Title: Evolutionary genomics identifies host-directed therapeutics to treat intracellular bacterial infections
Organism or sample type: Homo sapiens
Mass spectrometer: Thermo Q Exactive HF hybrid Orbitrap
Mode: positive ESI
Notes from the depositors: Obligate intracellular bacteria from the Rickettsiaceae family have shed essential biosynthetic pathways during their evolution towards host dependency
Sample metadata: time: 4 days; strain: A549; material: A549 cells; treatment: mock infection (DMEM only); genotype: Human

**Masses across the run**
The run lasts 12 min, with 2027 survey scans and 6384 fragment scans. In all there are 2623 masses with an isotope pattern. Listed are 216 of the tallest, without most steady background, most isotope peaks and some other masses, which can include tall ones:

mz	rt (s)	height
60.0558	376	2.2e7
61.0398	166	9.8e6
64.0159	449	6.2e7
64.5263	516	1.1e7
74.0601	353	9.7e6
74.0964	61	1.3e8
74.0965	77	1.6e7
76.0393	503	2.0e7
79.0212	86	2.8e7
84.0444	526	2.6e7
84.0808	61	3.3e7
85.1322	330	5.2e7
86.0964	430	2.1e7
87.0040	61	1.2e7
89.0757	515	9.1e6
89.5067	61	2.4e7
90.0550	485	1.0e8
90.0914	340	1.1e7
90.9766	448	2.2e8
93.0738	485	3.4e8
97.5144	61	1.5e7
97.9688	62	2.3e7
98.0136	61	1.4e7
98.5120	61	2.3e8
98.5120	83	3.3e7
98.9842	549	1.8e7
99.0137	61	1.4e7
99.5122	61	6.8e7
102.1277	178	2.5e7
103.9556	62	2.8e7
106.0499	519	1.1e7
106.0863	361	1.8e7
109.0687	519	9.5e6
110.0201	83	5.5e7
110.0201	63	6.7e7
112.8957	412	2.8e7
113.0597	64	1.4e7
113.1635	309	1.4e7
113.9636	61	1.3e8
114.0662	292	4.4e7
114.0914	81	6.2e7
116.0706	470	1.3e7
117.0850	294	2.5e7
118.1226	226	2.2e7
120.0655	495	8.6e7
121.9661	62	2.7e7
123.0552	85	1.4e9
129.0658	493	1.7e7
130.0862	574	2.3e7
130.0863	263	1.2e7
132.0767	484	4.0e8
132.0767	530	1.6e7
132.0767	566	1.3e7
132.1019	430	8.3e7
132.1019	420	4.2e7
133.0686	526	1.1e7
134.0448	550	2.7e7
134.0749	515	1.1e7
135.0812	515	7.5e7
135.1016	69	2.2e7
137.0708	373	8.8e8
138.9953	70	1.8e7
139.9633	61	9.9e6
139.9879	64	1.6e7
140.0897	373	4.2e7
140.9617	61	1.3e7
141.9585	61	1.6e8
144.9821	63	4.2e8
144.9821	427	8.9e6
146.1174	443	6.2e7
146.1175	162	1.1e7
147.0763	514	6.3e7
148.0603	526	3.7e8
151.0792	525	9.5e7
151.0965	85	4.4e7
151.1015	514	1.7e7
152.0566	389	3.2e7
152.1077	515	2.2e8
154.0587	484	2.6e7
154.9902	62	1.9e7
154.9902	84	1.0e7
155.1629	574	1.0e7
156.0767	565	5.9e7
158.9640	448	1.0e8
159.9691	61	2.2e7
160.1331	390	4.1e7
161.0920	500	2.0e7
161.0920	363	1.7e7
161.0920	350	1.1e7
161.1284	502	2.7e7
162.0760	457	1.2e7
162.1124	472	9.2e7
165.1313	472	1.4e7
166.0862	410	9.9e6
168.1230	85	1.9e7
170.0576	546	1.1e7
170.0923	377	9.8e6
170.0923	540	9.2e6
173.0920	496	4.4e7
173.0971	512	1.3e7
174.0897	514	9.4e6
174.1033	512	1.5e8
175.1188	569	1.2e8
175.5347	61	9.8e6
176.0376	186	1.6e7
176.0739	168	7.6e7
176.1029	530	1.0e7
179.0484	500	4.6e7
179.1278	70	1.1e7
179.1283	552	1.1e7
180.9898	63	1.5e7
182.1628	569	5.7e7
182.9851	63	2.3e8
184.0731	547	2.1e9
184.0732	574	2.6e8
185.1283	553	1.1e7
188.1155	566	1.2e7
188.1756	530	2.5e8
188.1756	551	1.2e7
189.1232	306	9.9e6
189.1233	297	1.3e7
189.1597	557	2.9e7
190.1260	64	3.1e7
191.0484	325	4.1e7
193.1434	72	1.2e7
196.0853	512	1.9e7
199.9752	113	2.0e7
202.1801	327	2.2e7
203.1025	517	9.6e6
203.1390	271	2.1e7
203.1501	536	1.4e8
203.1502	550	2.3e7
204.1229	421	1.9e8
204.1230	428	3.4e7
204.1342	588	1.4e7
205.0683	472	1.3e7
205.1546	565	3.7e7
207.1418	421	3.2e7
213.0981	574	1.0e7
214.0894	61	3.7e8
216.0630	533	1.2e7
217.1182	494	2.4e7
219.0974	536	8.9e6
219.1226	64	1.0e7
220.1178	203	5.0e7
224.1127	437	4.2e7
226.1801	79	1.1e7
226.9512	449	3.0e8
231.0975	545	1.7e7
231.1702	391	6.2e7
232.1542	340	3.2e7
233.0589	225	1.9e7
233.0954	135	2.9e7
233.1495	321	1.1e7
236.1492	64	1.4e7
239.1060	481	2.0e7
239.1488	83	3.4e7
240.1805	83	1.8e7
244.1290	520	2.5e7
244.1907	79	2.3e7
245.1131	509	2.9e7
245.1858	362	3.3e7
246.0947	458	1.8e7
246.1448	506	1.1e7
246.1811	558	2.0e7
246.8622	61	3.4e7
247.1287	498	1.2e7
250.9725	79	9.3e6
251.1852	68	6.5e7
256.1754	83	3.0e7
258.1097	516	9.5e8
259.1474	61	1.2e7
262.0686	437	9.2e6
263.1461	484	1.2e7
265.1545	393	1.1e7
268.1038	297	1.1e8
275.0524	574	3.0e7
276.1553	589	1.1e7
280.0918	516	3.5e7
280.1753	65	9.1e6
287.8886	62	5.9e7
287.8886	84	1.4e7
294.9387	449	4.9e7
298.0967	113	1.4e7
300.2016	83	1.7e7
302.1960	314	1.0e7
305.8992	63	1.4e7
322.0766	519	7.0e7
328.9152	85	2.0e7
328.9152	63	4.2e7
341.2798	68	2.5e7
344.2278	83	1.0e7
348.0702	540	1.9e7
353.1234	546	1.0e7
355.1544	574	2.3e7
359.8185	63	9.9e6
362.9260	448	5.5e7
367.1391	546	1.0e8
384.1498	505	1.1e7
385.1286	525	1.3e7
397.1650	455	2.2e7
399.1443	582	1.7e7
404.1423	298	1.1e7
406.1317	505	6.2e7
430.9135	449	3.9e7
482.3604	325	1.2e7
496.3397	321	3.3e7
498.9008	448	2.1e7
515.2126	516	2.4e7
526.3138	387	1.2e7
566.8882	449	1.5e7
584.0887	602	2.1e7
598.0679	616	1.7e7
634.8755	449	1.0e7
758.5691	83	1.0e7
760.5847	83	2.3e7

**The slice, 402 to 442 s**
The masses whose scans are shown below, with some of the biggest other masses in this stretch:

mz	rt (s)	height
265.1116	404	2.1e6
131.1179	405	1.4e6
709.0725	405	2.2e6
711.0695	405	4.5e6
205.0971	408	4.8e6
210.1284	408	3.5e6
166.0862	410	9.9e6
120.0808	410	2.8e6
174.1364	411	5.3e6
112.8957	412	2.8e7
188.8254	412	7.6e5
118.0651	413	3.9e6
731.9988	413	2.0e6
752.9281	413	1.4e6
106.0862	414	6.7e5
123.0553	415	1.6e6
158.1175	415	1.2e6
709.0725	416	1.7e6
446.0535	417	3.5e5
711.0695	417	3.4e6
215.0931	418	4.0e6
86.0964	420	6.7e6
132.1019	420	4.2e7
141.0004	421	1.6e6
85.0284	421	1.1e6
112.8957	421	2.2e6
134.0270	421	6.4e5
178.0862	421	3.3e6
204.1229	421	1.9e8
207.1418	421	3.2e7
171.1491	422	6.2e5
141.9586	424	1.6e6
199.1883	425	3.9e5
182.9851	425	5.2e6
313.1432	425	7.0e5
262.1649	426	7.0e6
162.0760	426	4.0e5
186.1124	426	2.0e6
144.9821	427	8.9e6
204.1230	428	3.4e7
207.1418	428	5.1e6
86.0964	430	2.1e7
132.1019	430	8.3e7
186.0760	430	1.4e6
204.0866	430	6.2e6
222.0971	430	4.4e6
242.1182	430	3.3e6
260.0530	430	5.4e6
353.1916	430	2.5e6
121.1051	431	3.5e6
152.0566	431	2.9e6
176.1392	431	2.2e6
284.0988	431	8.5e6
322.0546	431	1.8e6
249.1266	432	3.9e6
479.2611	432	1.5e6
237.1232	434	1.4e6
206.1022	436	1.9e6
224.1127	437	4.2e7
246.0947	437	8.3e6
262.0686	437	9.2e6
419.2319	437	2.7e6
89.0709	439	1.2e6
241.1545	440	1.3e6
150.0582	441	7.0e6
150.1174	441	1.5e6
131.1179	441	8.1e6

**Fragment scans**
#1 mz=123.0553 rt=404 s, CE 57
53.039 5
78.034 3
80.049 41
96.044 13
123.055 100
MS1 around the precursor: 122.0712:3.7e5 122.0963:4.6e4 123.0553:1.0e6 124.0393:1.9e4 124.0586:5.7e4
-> Likely Nicotinamide, NC(=O)c1cccnc1 (C6H6N2O, [M+H]+). Class: Pyridines and derivatives.
Ranked candidates for C6H6N2O [M+H]+:
88% Nicotinamide, NC(=O)c1cccnc1
12% something else
Assigned peaks:
53.039 C4H5+ (C2H2N2O lost)
78.034 C5H4N+ (CH3NO lost)
80.049 C5H6N+ (HNCO lost)
96.044 C5H6NO+ (HCN lost)
123.055 C6H7N2O+ precursor

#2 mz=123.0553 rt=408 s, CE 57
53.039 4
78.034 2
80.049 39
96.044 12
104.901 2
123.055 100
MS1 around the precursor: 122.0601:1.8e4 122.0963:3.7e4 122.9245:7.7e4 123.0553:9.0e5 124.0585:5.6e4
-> Likely Nicotinamide, NC(=O)c1cccnc1 (C6H6N2O, [M+H]+). Class: Pyridines and derivatives.
Ranked candidates for C6H6N2O [M+H]+:
88% Nicotinamide, NC(=O)c1cccnc1
12% something else
Assigned peaks:
53.039 C4H5+ (C2H2N2O lost)
78.034 C5H4N+ (CH3NO lost)
80.049 C5H6N+ (HNCO lost)
96.044 C5H6NO+ (HCN lost)
123.055 C6H7N2O+ precursor

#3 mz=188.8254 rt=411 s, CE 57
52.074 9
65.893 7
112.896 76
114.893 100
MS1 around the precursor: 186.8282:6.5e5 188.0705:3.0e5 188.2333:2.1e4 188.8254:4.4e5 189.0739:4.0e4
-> Reads as inorganic or metal-containing ion.

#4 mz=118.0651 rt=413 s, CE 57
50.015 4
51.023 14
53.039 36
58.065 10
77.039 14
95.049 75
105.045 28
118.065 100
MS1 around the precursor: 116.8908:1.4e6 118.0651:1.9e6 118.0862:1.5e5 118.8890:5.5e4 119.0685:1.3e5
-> Best ion formula, uncertain: C8H8N+. May be an in-source fragment.

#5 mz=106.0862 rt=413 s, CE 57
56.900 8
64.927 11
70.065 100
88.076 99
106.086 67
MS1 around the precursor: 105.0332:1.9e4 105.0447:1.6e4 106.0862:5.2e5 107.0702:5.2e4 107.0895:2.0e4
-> Likely Diethanolamine, OCCNCCO (C4H11NO2, [M+H]+). Class: Organonitrogen compounds.
Ranked candidates for C4H11NO2 [M+H]+:
87% Diethanolamine, OCCNCCO
13% something else
Assigned peaks:
70.065 C4H8N+ (2 H2O lost)
88.076 C4H10NO+ (H2O lost)
106.086 C4H12NO2+ precursor

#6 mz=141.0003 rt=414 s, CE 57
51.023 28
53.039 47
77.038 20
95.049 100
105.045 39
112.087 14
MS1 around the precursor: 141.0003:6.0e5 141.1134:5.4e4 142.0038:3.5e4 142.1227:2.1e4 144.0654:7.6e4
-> Composition C6H5O2S+; not identified further. Some main peaks are unassigned, so the spectrum may be mixed.

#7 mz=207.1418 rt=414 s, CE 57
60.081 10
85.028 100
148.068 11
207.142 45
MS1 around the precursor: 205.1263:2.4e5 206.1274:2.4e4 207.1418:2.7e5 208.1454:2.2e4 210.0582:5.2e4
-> Neutral losses: C3H9N to 148.068.

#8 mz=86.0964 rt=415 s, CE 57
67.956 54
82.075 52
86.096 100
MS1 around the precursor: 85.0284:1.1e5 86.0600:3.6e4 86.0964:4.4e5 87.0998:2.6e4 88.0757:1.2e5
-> Composition C5H12N+; not identified further. May be an in-source fragment.

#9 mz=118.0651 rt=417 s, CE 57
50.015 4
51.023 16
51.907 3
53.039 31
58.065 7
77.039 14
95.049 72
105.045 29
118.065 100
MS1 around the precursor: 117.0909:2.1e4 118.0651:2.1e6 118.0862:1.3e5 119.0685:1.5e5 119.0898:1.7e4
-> Best ion formula, uncertain: C8H8N+.

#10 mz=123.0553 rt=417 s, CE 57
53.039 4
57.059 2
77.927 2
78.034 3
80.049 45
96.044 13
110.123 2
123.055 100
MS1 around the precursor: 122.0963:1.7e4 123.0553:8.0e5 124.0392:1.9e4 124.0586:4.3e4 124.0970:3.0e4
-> Likely Nicotinamide, NC(=O)c1cccnc1 (C6H6N2O, [M+H]+).
Ranked candidates for C6H6N2O [M+H]+:
88% Nicotinamide, NC(=O)c1cccnc1
12% something else
Assigned peaks:
53.039 C4H5+ (C2H2N2O lost)
78.034 C5H4N+ (CH3NO lost)
80.049 C5H6N+ (HNCO lost)
96.044 C5H6NO+ (HCN lost)
123.055 C6H7N2O+ precursor

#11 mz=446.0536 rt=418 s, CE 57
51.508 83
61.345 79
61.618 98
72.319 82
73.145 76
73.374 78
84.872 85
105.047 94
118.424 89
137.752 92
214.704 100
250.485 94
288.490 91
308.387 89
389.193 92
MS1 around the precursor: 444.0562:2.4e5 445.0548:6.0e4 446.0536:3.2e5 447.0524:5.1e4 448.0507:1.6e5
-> Best ion formula, uncertain: C20H21BrN3O2S+. A better scan would help confirm this. Some main peaks are unassigned, so the spectrum may be mixed.

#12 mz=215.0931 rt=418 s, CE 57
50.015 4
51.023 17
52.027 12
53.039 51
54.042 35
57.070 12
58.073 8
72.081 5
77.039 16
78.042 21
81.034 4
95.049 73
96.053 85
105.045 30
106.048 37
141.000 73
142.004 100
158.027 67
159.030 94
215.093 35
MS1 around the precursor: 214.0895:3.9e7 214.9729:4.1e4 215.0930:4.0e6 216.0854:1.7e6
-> Neutral losses: C4H8 to 159.030. Low-mass fragments fit 105.045 C6H5N2+, 95.049 C6H7O+, 77.039 C6H5+, 57.070 C4H9+, 53.039 C4H5+, 51.023 C4H3+.

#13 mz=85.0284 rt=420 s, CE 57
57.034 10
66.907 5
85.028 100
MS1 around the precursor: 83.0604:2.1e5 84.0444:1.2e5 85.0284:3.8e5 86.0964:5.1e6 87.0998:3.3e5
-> Ion C4H5O2+, likely [M+H]+ of C4H4O2; structure open. A better scan would help confirm this.
Ranked candidates for C4H6O3 [M+H-H2O]+:
10% T-HCA, O=C(O)C=CCO
90% something else
Assigned peaks:
57.034 C3H5O+ (CO lost)
85.028 C4H5O2+ precursor

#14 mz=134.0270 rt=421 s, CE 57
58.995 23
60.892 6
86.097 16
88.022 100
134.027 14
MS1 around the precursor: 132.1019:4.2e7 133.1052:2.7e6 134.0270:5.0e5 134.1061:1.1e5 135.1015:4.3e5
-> Likely Thiazolidine-4-carboxylic acid, O=C(O)C1CSCN1 (C4H7NO2S, [M+H]+). Class: Carboxylic acids and derivatives.
Ranked candidates for C4H7NO2S [M+H]+:
82% Thiazolidine-4-carboxylic acid, O=C(O)C1CSCN1
18% something else
Assigned peaks:
58.995 C2H3S+ (C2H5NO2 lost)
88.022 C3H6NS+ (CH2O2 lost)
134.027 C4H8NO2S+ precursor

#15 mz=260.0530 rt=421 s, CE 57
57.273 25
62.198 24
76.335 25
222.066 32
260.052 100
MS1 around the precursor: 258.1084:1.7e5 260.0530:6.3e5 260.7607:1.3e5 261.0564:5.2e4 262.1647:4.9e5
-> Composition C8H15KNO6+; not identified further. Another ion of the same compound would help confirm this. Some main peaks are unassigned, so the spectrum may be mixed.

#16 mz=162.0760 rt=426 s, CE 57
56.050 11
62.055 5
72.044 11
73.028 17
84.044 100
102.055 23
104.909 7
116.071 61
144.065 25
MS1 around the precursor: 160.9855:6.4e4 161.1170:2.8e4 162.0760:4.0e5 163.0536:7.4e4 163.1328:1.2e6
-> [M+H]+ of C6H11NO4; best candidate, uncertain: methyl glutamate, COC(=O)C(N)CCC(=O)O. Class: Carboxylic acids and derivatives.
Ranked candidates for C6H11NO4 [M+H]+:
58% methyl glutamate, COC(=O)C(N)CCC(=O)O
42% something else
Assigned peaks:
56.050 C3H6N+
72.044 C3H6NO+ (C3H6O3 lost)
73.028 C3H5O2+ (C3H7NO2 lost)
84.044 C4H6NO+ (C2H6O3 lost)
102.055 C4H8NO2+ (C2H4O2 lost)
116.071 C5H10NO2+ (CH2O2 lost)
144.065 C6H10NO3+ (H2O lost)

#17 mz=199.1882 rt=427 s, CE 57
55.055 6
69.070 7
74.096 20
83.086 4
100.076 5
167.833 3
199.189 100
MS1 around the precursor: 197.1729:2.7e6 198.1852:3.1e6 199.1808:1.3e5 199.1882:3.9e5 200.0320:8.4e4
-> [M+H]+ of C12H23NO; best candidate, uncertain: Azacyclotridecan-2-one, O=C1CCCCCCCCCCCN1. What was isolated is the M+1 isotope of that ion.

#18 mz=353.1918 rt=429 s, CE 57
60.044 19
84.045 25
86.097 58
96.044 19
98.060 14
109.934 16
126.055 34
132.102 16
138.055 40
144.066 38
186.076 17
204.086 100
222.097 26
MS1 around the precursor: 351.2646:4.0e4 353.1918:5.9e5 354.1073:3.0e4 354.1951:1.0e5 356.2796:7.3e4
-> Low-mass fragments fit 144.066 C6H10NO3+, 138.055 C7H8NO2+, 132.102 C6H14NO2+, 126.055 C6H8NO2+, 98.060 C5H8NO+, 96.044 C5H6NO+, 86.097 C5H12N+, 84.045 C4H6NO+, 60.044 C2H6NO+.

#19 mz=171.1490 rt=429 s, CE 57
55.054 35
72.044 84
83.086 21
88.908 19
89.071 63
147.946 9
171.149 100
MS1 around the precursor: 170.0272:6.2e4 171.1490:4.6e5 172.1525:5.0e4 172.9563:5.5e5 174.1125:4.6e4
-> Likely 3-Cyclohexyl-1,1-dimethylurea, CN(C)C(=O)NC1CCCCC1 (C9H18N2O, [M+H]+).
Ranked candidates for C9H18N2O [M+H]+:
71% 3-Cyclohexyl-1,1-dimethylurea, CN(C)C(=O)NC1CCCCC1
29% something else
Assigned peaks:
55.054 C4H7+
72.044 C3H6NO+ (C6H13N lost)
83.086 C6H11+ from *C1CCCCC1
89.071 C3H9N2O+ (C6H10 lost)
171.149 C9H19N2O+ precursor

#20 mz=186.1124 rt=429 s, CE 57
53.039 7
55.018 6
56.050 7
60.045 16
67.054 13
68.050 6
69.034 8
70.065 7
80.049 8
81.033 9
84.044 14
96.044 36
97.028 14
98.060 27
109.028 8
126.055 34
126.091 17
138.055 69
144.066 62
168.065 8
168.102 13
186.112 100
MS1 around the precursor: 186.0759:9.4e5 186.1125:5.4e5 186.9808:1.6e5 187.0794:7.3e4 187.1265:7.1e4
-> Best ion formula, uncertain: C9H16NO3+. The spectrum may be mixed.
Assigned peaks:
53.039 C4H5+
55.018 C3H3O+
56.050 C3H6N+
60.045 C2H6NO+
67.054 C5H7+
68.050 C4H6N+
69.034 C4H5O+
70.065 C4H8N+
80.049 C5H6N+
81.033 C5H5O+
84.044 C4H6NO+
96.044 C5H6NO+ (C4H10O2 lost)
97.028 C5H5O2+ (C4H11NO lost)
98.060 C5H8NO+ (C4H8O2 lost)
109.028 C6H5O2+
126.055 C6H8NO2+ (C3H8O lost)
126.091 C7H12NO+ (C2H4O2 lost)
138.055 C7H8NO2+
144.066 C6H10NO3+ (C3H6 lost)
168.102 C9H14NO2+ (H2O lost)
186.112 C9H16NO3+ precursor

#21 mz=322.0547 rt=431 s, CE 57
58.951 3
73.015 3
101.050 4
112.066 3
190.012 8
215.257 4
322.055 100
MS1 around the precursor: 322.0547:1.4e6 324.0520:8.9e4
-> Composition C10H13KN5O5+; not identified further. Another ion of the same compound would help confirm this.

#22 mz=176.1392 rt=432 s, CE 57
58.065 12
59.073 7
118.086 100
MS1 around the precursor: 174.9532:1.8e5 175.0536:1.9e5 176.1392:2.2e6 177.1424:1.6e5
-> Best ion formula, uncertain: C7H18N3O2+.
Assigned peaks:
58.065 C3H8N+
118.086 C5H12NO2+ (C2H6N2 lost)

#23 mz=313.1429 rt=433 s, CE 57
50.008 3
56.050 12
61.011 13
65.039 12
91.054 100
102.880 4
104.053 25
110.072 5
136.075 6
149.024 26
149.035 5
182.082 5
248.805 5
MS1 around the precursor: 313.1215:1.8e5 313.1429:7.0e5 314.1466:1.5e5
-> [M+H]+ of C19H20O4; a weak lead is Benzyl butyl phthalate, CCCCOC(=O)c1ccccc1C(=O)OCc1ccccc1 or something close to it.
Ranked candidates for C19H20O4 [M+H]+:
34% Benzyl butyl phthalate, CCCCOC(=O)c1ccccc1C(=O)OCc1ccccc1
16% Neopentyl glycol dibenzoate, CC(C)(COC(=O)c1ccccc1)COC(=O)c1ccccc1
50% something else
Assigned peaks:
65.039 C5H5+
91.054 C7H7+
149.024 C8H5O3+

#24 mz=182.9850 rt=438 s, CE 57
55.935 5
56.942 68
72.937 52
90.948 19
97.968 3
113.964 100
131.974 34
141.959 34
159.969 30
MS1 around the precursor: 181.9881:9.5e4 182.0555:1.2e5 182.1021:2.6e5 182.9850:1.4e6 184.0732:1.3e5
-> Reads as inorganic or metal-containing ion.

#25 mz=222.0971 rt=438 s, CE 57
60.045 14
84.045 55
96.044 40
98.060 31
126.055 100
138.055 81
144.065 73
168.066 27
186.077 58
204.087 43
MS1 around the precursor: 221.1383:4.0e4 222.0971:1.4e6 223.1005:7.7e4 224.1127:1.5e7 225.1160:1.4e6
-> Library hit: N-acetylglucosamine; C8H15NO6; [M+H]+; CC(=O)NC1C(O)OC(CO)C(O)C1O. Alternative with the same formula: N-Acetyl-D-Mannosamine (CC(O)=NC(C=O)C(O)C(O)C(O)CO).
Assigned peaks:
60.045 C2H6NO+
84.045 C4H6NO+
96.044 C5H6NO+
98.060 C5H8NO+
126.055 C6H8NO2+
138.055 C7H8NO2+
144.065 C6H10NO3+ (C2H6O3 lost)
168.066 C8H10NO3+ (3 H2O lost)
186.077 C8H12NO4+ (2 H2O lost)
204.087 C8H14NO5+ (H2O lost)

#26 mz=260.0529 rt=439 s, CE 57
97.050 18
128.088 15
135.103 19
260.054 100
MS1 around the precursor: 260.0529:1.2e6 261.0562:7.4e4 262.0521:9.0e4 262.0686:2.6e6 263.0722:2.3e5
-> Comes out with scan 25, and together they fit one molecule, C8H15NO6, as [M+H]+ there and [M+K]+ here. That would make the ion C8H15KNO6+.

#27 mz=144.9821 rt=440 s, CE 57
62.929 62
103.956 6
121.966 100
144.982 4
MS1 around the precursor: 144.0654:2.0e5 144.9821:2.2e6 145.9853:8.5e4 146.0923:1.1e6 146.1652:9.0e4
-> Reads as inorganic or metal-containing ion.

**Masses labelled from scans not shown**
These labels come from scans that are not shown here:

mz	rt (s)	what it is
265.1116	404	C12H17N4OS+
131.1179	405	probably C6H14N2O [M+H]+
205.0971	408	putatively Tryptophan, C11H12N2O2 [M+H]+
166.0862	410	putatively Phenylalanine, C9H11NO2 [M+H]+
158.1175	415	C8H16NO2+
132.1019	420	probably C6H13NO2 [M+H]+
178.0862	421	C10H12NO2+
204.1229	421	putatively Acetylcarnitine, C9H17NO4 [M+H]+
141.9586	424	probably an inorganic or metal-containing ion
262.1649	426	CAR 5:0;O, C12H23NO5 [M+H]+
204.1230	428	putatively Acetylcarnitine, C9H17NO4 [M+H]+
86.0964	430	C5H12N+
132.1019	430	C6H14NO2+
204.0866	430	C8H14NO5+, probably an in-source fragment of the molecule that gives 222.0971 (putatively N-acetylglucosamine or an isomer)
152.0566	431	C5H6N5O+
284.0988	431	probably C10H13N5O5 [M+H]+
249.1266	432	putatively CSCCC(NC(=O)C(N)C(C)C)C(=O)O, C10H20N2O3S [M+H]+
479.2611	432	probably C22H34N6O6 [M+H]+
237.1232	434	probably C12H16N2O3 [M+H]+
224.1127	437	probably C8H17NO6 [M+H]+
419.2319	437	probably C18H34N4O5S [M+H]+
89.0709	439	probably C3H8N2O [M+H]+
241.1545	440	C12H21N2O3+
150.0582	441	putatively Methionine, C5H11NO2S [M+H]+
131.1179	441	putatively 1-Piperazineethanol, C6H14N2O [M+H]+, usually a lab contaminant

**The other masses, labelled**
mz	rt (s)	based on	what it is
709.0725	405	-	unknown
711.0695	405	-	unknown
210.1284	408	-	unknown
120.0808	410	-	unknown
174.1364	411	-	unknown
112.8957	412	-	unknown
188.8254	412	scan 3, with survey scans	probably an isotope peak of 186.8281
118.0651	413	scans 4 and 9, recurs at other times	tentatively C8H8N+ (perhaps background, or a peak's tail)
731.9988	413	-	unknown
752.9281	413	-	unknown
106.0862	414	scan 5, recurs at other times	likely Diethanolamine, C4H11NO2 [M+H]+, usually a lab contaminant (perhaps background, or a peak's tail)
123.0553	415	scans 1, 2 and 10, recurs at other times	likely Nicotinamide, C6H6N2O [M+H]+ (perhaps background, or a peak's tail)
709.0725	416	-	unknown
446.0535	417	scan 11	tentatively C20H21BrN3O2S+ (the spectrum may be mixed)
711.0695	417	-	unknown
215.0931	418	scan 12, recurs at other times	unknown (perhaps background, or a peak's tail)
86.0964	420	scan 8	probably C5H12N+
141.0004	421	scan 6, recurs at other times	probably C6H5O2S+ (the spectrum may be mixed) (perhaps background, or a peak's tail)
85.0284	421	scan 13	probably C4H4O2 [M+H]+
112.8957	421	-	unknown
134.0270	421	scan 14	likely Thiazolidine-4-carboxylic acid, C4H7NO2S [M+H]+
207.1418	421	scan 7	unknown
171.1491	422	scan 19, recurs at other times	likely 3-Cyclohexyl-1,1-dimethylurea, C9H18N2O [M+H]+ (perhaps background, or a peak's tail)
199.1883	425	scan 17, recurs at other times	perhaps an isotope peak of C12H24NO+ (perhaps background, or a peak's tail)
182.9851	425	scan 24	probably an inorganic or metal-containing ion
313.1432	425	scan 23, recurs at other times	tentatively Benzyl butyl phthalate or an isomer, C19H20O4 [M+H]+, usually a lab contaminant (perhaps background, or a peak's tail)
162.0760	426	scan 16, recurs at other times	tentatively methyl glutamate, C6H11NO4 [M+H]+ (perhaps background, or a peak's tail)
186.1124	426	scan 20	tentatively C9H16NO3+ (the spectrum may be mixed)
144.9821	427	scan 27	probably an inorganic or metal-containing ion
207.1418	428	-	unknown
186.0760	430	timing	probably [M+H-2H2O]+ of the molecule that gives 222.0971 (putatively N-acetylglucosamine or an isomer)
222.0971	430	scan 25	putatively N-acetylglucosamine or an isomer, C8H15NO6 [M+H]+
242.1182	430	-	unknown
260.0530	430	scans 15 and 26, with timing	probably [M+K]+ of the molecule that gives 222.0971 (putatively N-acetylglucosamine or an isomer)
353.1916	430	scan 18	unknown
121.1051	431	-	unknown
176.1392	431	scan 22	tentatively C7H18N3O2+
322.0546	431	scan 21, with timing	probably [M+K]+ of the molecule that gives 284.0988 (C10H13N5O5)
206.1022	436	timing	probably [M+H-H2O]+ of the molecule that gives 224.1127 (C8H17NO6)
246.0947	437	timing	probably [M+Na]+ of the molecule that gives 224.1127 (C8H17NO6)
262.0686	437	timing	probably [M+K]+ of the molecule that gives 224.1127 (C8H17NO6)
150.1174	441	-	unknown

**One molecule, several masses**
- At 430 s, 4 masses probably come from one molecule, putatively N-acetylglucosamine or an isomer (C8H15NO6): 222.0971 [M+H]+, 260.0530 [M+K]+, 186.0760 [M+H-2H2O]+ and 204.0866 fragment.
- At 431 s, 2 masses probably come from one molecule, C10H13N5O5: 284.0988 [M+H]+ and 322.0546 [M+K]+.
- At 437 s, 4 masses probably come from one molecule, C8H17NO6: 224.1127 [M+H]+, 246.0947 [M+Na]+, 262.0686 [M+K]+ and 206.1022 [M+H-H2O]+.